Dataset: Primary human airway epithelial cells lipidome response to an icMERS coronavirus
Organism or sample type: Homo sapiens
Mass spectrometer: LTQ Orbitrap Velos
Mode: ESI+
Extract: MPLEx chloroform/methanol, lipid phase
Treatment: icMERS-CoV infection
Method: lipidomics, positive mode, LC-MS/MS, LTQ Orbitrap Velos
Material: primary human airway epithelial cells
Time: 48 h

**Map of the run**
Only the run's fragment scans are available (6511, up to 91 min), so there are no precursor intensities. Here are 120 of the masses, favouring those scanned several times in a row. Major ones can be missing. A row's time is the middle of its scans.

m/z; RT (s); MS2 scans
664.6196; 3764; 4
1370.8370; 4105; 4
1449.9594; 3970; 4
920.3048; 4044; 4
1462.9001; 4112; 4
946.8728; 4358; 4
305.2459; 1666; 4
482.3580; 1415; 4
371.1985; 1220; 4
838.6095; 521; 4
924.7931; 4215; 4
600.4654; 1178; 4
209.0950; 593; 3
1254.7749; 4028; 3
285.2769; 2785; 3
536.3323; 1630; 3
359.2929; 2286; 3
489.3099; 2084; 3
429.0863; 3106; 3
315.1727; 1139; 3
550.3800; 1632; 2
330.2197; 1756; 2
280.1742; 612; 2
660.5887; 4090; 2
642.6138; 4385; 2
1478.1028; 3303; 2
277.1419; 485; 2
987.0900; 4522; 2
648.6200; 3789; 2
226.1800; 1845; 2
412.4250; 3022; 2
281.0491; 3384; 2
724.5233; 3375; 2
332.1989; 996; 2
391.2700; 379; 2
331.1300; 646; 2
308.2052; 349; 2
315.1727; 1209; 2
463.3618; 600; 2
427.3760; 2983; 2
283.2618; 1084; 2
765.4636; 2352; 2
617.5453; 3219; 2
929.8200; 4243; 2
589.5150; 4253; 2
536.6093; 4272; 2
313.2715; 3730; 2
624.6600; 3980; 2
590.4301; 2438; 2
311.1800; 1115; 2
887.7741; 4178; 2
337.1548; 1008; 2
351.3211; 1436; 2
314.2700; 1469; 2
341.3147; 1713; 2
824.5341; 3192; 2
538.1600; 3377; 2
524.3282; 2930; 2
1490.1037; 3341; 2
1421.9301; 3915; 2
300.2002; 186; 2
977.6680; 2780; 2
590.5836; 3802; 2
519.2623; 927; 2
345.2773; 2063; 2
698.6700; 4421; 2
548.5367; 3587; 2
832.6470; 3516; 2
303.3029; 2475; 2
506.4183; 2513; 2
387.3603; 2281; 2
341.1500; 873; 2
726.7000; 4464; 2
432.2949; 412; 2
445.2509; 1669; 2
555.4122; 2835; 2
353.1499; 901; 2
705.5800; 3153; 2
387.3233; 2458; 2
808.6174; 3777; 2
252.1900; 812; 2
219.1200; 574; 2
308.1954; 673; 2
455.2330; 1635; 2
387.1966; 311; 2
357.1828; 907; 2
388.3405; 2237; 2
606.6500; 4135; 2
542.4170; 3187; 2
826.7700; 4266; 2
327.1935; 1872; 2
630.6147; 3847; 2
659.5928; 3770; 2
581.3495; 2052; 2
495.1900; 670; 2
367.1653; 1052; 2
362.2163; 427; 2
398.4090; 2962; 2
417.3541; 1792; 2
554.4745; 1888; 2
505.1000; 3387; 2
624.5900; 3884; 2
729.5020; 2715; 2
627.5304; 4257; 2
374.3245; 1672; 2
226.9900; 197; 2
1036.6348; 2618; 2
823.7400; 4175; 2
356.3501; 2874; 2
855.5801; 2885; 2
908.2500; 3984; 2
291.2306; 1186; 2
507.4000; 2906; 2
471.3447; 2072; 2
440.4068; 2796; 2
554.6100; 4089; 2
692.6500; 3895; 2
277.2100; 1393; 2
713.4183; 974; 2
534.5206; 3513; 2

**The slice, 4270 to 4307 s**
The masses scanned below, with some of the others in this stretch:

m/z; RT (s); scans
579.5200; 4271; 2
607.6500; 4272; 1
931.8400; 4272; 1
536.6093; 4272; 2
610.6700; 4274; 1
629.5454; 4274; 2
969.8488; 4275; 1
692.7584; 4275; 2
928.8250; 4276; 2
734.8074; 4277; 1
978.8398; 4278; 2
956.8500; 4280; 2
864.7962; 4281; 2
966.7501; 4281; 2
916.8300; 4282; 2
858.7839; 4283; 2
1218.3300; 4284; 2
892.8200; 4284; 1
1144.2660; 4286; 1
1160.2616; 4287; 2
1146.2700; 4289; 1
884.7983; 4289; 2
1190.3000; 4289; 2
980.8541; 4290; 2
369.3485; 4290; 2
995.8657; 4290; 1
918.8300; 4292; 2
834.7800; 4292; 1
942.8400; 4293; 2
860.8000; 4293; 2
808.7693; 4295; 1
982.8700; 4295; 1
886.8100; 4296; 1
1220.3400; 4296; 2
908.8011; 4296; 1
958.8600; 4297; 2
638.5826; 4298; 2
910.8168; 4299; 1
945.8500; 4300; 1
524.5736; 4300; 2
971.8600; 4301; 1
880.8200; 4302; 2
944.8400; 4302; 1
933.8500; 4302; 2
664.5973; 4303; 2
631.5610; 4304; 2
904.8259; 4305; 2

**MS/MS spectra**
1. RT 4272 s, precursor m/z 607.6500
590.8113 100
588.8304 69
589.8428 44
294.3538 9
Reads as inorganic or metal-containing ion. (p = 0.65)

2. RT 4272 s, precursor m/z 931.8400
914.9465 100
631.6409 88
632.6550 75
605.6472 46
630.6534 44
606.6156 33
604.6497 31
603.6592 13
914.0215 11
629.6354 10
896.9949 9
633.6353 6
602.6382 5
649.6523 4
Best ion formula, uncertain: C58H111N2O6+. This ion alone may not settle the call.

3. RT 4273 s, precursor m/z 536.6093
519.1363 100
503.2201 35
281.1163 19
Reads as siloxane background ion. A better scan would help confirm this. (p = 0.93)

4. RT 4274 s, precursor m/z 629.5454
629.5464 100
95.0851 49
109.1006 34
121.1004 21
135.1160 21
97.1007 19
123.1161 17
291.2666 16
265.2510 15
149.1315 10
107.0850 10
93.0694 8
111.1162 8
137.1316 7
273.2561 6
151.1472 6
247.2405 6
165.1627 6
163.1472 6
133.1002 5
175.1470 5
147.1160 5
Best ion formula, uncertain: C41H73O4+.
Fragment ions: 629.5464 C41H73O4+ precursor; 291.2666 C20H35O+; 273.2561 C20H33+; 265.2510 C18H33O+; 247.2405 C18H31+; 175.1470 C13H19+; 165.1627 C12H21+; 163.1472 C12H19+; 151.1472 C11H19+; 149.1315 C11H17+; 147.1160 C11H15+; 137.1316 C10H17+; 135.1160 C10H15+; 133.1002 C10H13+; 123.1161 C9H15+; 121.1004 C9H13+; 111.1162 C8H15+; 109.1006 C8H13+; 107.0850 C8H11+; 97.1007 C7H13+; 95.0851 C7H11+; 93.0694 C7H9+

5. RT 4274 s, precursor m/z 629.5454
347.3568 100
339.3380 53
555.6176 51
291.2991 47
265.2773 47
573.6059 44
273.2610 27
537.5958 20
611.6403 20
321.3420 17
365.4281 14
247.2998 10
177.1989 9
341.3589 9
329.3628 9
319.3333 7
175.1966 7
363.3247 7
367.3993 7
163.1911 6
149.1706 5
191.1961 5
The ion is C41H73O4+. A better scan would help confirm this. Some main peaks are unassigned, so the spectrum may be mixed.

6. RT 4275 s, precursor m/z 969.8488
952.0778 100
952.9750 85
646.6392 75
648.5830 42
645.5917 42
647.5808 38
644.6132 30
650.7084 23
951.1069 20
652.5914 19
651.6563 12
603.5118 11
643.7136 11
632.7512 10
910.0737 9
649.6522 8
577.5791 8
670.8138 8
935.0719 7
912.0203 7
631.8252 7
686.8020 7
Best ion formula, uncertain: C61H113N2O6+. This ion alone may not settle the call.

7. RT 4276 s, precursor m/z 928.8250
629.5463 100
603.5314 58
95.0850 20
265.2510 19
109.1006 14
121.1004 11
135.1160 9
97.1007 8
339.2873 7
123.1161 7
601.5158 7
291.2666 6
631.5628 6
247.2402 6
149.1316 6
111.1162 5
Level 3: TG 56:4 | C59H106O6 | [M+NH4]+. Sum composition; the individual chains are not resolved.
Fragment ions: 631.5628 C41H75O4+; 629.5463 C41H73O4+; 603.5314 C39H71O4+; 601.5158 C39H69O4+; 339.2873 C21H39O3+; 291.2666 C20H35O+; 265.2510 C18H33O+; 247.2402 C18H31+; 149.1316 C11H17+; 135.1160 C10H15+; 123.1161 C9H15+; 121.1004 C9H13+; 111.1162 C8H15+; 109.1006 C8H13+; 97.1007 C7H13+; 95.0850 C7H11+

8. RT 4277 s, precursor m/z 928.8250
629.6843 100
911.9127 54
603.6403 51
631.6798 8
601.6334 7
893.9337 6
Best ion formula, uncertain: C59H110NO6+. A better scan would help confirm this.

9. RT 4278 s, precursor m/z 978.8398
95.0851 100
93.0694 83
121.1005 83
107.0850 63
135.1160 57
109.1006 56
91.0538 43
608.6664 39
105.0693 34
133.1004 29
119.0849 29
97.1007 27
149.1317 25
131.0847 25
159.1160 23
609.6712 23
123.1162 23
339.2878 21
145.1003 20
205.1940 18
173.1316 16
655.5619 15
Best ion formula, uncertain: C63H112NO6+. (p = 0.65).
Fragment ions: 655.5619 C43H75O4+; 608.6664 C41H86NO+; 339.2878 C21H39O3+; 205.1940 C15H25+; 173.1316 C13H17+; 159.1160 C12H15+; 149.1317 C11H17+; 145.1003 C11H13+; 135.1160 C10H15+; 133.1004 C10H13+; 131.0847 C10H11+; 123.1162 C9H15+; 121.1005 C9H13+; 119.0849 C9H11+; 109.1006 C8H13+; 107.0850 C8H11+; 105.0693 C8H9+; 97.1007 C7H13+; 95.0851 C7H11+; 93.0694 C7H9+; 91.0538 C7H7+

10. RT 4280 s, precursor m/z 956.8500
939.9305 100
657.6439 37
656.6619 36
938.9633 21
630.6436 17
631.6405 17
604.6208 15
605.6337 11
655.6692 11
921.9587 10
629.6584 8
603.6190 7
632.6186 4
Best ion formula, uncertain: C61H112NO6+. What was isolated is the M+2 isotope of that ion.

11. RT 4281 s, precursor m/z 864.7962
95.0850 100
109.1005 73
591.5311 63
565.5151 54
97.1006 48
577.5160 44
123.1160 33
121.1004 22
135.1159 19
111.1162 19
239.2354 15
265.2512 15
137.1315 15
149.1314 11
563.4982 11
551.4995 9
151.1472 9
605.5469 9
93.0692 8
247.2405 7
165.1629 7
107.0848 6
Lipid: TG 51:1 (C54H102O6, [M+NH4]+).
Fragment ions: 605.5469 C39H73O4+; 591.5311 C38H71O4+; 577.5160 C37H69O4+; 565.5151 C36H69O4+; 563.4982 C36H67O4+; 551.4995 C35H67O4+; 265.2512 C18H33O+; 247.2405 C18H31+; 239.2354 C16H31O+; 165.1629 C12H21+; 151.1472 C11H19+; 149.1314 C11H17+; 137.1315 C10H17+; 135.1159 C10H15+; 123.1160 C9H15+; 121.1004 C9H13+; 111.1162 C8H15+; 109.1005 C8H13+; 107.0848 C8H11+; 97.1006 C7H13+; 95.0850 C7H11+; 93.0692 C7H9+

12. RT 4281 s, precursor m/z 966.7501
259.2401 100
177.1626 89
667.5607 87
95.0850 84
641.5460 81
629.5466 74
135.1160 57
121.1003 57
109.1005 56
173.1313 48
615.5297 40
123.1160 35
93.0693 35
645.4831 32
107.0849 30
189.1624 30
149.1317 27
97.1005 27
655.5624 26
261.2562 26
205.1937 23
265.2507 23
Best ion formula, uncertain: C63H100NO6+. (p = 0.87).
Fragment ions: 667.5607 C44H75O4+; 655.5624 C43H75O4+; 645.4831 C43H65O4+; 641.5460 C42H73O4+; 629.5466 C41H73O4+; 615.5297 C40H71O4+; 265.2507 C18H33O+; 261.2562 C19H33+; 259.2401 C19H31+; 205.1937 C15H25+; 189.1624 C14H21+; 177.1626 C13H21+; 173.1313 C13H17+; 149.1317 C11H17+; 135.1160 C10H15+; 123.1160 C9H15+; 121.1003 C9H13+; 109.1005 C8H13+; 107.0849 C8H11+; 97.1005 C7H13+; 95.0850 C7H11+; 93.0693 C7H9+

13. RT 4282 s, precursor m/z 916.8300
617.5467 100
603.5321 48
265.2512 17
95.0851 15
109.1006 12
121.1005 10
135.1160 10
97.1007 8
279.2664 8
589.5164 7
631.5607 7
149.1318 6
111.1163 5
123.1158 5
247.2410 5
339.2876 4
[M+NH4]+ of TG 55:3, C58H106O6 (rule-based lipid annotation). Sum composition; the individual chains are not resolved.
Fragment ions: 631.5607 C41H75O4+; 617.5467 C40H73O4+; 603.5321 C39H71O4+; 589.5164 C38H69O4+; 339.2876 C21H39O3+; 279.2664 C19H35O+; 265.2512 C18H33O+; 247.2410 C18H31+; 149.1318 C11H17+; 135.1160 C10H15+; 123.1158 C9H15+; 121.1005 C9H13+; 111.1163 C8H15+; 109.1006 C8H13+; 97.1007 C7H13+; 95.0851 C7H11+

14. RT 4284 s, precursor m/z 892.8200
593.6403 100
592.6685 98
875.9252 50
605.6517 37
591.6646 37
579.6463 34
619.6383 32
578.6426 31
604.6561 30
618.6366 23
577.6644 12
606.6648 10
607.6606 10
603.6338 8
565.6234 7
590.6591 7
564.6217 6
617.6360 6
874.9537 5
Best ion formula, uncertain: C56H108NO6+. What was isolated is the M+2 isotope of that ion.

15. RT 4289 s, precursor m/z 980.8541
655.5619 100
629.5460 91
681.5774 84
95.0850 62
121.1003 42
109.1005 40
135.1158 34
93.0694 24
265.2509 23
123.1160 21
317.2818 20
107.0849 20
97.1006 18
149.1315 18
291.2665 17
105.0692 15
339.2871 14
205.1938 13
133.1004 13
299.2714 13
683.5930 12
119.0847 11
triacylglycerol; TG 60:6; C63H110O6; [M+NH4]+.
Fragment ions: 683.5930 C45H79O4+; 681.5774 C45H77O4+; 655.5619 C43H75O4+; 629.5460 C41H73O4+; 339.2871 C21H39O3+; 317.2818 C22H37O+; 299.2714 C22H35+; 291.2665 C20H35O+; 265.2509 C18H33O+; 205.1938 C15H25+; 149.1315 C11H17+; 135.1158 C10H15+; 133.1004 C10H13+; 123.1160 C9H15+; 121.1003 C9H13+; 119.0847 C9H11+; 109.1005 C8H13+; 107.0849 C8H11+; 105.0692 C8H9+; 97.1006 C7H13+; 95.0850 C7H11+; 93.0694 C7H9+

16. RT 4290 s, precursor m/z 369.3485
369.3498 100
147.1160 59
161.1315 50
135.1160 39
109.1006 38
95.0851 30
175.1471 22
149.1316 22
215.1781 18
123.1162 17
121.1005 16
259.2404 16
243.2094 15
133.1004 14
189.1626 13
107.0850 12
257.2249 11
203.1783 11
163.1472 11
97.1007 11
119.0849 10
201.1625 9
The ion is C27H45+. (p = 1.00). Class: Steroids and steroid derivatives.
Fragment ions: 369.3498 C27H45+ precursor; 259.2404 C19H31+; 257.2249 C19H29+; 243.2094 C18H27+; 215.1781 C16H23+; 203.1783 C15H23+; 201.1625 C15H21+; 189.1626 C14H21+; 175.1471 C13H19+; 163.1472 C12H19+; 161.1315 C12H17+; 149.1316 C11H17+; 147.1160 C11H15+; 135.1160 C10H15+; 133.1004 C10H13+; 123.1162 C9H15+; 121.1005 C9H13+; 119.0849 C9H11+; 109.1006 C8H13+; 107.0850 C8H11+; 97.1007 C7H13+; 95.0851 C7H11+

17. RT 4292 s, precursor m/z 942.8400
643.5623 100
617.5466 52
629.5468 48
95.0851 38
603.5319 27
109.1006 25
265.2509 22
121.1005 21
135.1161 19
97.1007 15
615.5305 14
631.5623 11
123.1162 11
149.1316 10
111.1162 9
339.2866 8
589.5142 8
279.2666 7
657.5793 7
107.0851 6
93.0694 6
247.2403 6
triacylglycerol; TG 57:4; C60H108O6; [M+NH4]+. Sum composition; the individual chains are not resolved.
Fragment ions: 657.5793 C43H77O4+; 643.5623 C42H75O4+; 631.5623 C41H75O4+; 629.5468 C41H73O4+; 617.5466 C40H73O4+; 615.5305 C40H71O4+; 603.5319 C39H71O4+; 589.5142 C38H69O4+; 339.2866 C21H39O3+; 279.2666 C19H35O+; 265.2509 C18H33O+; 247.2403 C18H31+; 149.1316 C11H17+; 135.1161 C10H15+; 123.1162 C9H15+; 121.1005 C9H13+; 111.1162 C8H15+; 109.1006 C8H13+; 107.0851 C8H11+; 97.1007 C7H13+; 95.0851 C7H11+; 93.0694 C7H9+

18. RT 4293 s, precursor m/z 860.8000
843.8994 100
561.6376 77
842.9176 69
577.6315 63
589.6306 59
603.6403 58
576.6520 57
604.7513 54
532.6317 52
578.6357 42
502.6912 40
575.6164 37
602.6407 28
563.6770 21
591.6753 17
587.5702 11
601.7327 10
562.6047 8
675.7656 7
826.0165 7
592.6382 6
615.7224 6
Best ion formula, uncertain: C55H106NO5+. A better scan would help confirm this.

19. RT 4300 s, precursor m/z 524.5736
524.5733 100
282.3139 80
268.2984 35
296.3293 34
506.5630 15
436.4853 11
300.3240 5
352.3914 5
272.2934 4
Ion C35H74NO+, likely [M+H]+ of C35H73NO; structure open. (p = 0.95). Class: Organonitrogen compounds.
Candidates for C35H73NO [M+H]+, with the chance of each: 0.12 CCCCCCCCCCCCCCCCCC[NH+]([O-])CCCCCCCCCCCCCCCCC (in silico); 0.88 not listed
Fragment ions: 524.5733 C35H74NO+ precursor; 506.5630 C35H72N+ loss of H2O; 436.4853 C30H62N+ loss of C5H12O; 352.3914 C24H50N+; 300.3240 C19H42NO+; 296.3293 C20H42N+; 282.3139 C19H40N+; 272.2934 C17H38NO+; 268.2984 C18H38N+

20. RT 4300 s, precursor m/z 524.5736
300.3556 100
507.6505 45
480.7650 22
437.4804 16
Best ion formula, uncertain: C35H74NO+.

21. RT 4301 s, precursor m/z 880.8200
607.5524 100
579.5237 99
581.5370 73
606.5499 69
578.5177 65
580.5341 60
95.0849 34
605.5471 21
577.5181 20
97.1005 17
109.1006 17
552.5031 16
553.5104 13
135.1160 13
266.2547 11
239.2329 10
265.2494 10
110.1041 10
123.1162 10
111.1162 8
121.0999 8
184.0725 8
Small ions: 135.1160 C10H15+, 123.1162 C9H15+, 121.0999 C9H13+, 111.1162 C8H15+, 109.1006 C8H13+, 97.1005 C7H13+, 95.0849 C7H11+. Formula: undetermined. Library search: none.

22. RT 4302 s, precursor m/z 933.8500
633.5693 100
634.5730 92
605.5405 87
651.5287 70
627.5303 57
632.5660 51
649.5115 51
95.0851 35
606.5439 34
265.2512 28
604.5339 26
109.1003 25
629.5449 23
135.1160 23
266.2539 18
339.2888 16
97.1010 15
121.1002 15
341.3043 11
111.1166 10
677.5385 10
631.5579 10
Small ions: 135.1160 C10H15+, 121.1002 C9H13+, 111.1166 C8H15+, 109.1003 C8H13+, 97.1010 C7H13+, 95.0851 C7H11+. Formula: undetermined. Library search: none. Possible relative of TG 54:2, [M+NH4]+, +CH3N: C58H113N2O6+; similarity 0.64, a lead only.

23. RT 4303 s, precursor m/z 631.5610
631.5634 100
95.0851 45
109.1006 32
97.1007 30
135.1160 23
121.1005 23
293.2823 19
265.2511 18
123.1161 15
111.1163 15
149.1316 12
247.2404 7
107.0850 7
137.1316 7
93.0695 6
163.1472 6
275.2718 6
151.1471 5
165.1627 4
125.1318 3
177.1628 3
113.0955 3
The ion is C41H75O4+. (p = 0.99).
Fragment ions: 631.5634 C41H75O4+ precursor; 293.2823 C20H37O+; 275.2718 C20H35+; 265.2511 C18H33O+; 247.2404 C18H31+; 177.1628 C13H21+; 165.1627 C12H21+; 163.1472 C12H19+; 151.1471 C11H19+; 149.1316 C11H17+; 137.1316 C10H17+; 135.1160 C10H15+; 125.1318 C9H17+; 123.1161 C9H15+; 121.1005 C9H13+; 113.0955 C7H13O+; 111.1163 C8H15+; 109.1006 C8H13+; 107.0850 C8H11+; 97.1007 C7H13+; 95.0851 C7H11+; 93.0695 C7H9+

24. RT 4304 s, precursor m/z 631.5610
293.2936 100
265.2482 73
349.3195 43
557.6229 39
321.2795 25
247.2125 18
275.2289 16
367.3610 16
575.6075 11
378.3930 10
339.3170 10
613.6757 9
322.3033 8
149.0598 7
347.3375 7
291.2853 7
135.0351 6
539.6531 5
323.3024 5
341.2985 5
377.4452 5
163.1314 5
The ion is C41H75O4+. A better scan would help confirm this.

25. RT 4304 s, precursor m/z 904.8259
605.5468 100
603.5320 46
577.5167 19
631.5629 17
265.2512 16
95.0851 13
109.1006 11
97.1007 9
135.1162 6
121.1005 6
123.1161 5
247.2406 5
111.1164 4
Level 3: TG 54:2 | C57H106O6 | [M+NH4]+. Sum composition; the individual chains are not resolved.
Fragment ions: 631.5629 C41H75O4+; 605.5468 C39H73O4+; 603.5320 C39H71O4+; 577.5167 C37H69O4+; 265.2512 C18H33O+; 247.2406 C18H31+; 135.1162 C10H15+; 123.1161 C9H15+; 121.1005 C9H13+; 111.1164 C8H15+; 109.1006 C8H13+; 97.1007 C7H13+; 95.0851 C7H11+

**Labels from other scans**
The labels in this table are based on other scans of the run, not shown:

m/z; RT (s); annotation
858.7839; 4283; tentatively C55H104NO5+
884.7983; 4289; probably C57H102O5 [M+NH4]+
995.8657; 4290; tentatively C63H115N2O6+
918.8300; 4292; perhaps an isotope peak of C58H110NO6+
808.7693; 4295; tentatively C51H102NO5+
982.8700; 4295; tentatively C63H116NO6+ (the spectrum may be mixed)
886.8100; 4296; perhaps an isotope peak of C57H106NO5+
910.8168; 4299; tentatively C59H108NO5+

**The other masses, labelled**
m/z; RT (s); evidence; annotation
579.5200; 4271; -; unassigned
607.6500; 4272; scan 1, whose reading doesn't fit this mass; unassigned
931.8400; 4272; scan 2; tentatively C58H111N2O6+
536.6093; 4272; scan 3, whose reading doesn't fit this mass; unassigned
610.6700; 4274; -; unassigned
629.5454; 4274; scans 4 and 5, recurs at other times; tentatively C41H73O4+ (perhaps background, or a peak's tail)
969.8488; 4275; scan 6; tentatively C61H113N2O6+
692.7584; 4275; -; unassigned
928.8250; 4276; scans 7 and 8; TG 56:4, C59H106O6 [M+NH4]+
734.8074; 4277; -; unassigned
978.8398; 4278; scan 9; tentatively C63H112NO6+
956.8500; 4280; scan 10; perhaps an isotope peak of C61H112NO6+
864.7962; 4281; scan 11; TG 51:1, C54H102O6 [M+NH4]+
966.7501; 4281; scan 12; tentatively C63H100NO6+
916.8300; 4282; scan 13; TG 55:3, C58H106O6 [M+NH4]+
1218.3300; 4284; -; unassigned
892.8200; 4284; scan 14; perhaps an isotope peak of C56H108NO6+
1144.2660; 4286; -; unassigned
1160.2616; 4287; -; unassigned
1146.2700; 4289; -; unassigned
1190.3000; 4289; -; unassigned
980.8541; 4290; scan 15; TG 60:6, C63H110O6 [M+NH4]+
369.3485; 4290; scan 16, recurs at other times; C27H45+ (perhaps background, or a peak's tail)
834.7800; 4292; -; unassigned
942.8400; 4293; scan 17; TG 57:4, C60H108O6 [M+NH4]+
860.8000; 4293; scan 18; tentatively C55H106NO5+
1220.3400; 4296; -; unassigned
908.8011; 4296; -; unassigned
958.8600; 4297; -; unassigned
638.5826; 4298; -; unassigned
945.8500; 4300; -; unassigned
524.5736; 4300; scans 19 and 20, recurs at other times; probably C35H73NO [M+H]+ (perhaps background, or a peak's tail)
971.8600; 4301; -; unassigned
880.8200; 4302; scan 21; unassigned
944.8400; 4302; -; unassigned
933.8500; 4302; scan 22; unassigned
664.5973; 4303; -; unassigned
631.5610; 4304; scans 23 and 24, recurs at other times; C41H75O4+ (perhaps background, or a peak's tail)
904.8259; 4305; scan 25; TG 54:2, C57H106O6 [M+NH4]+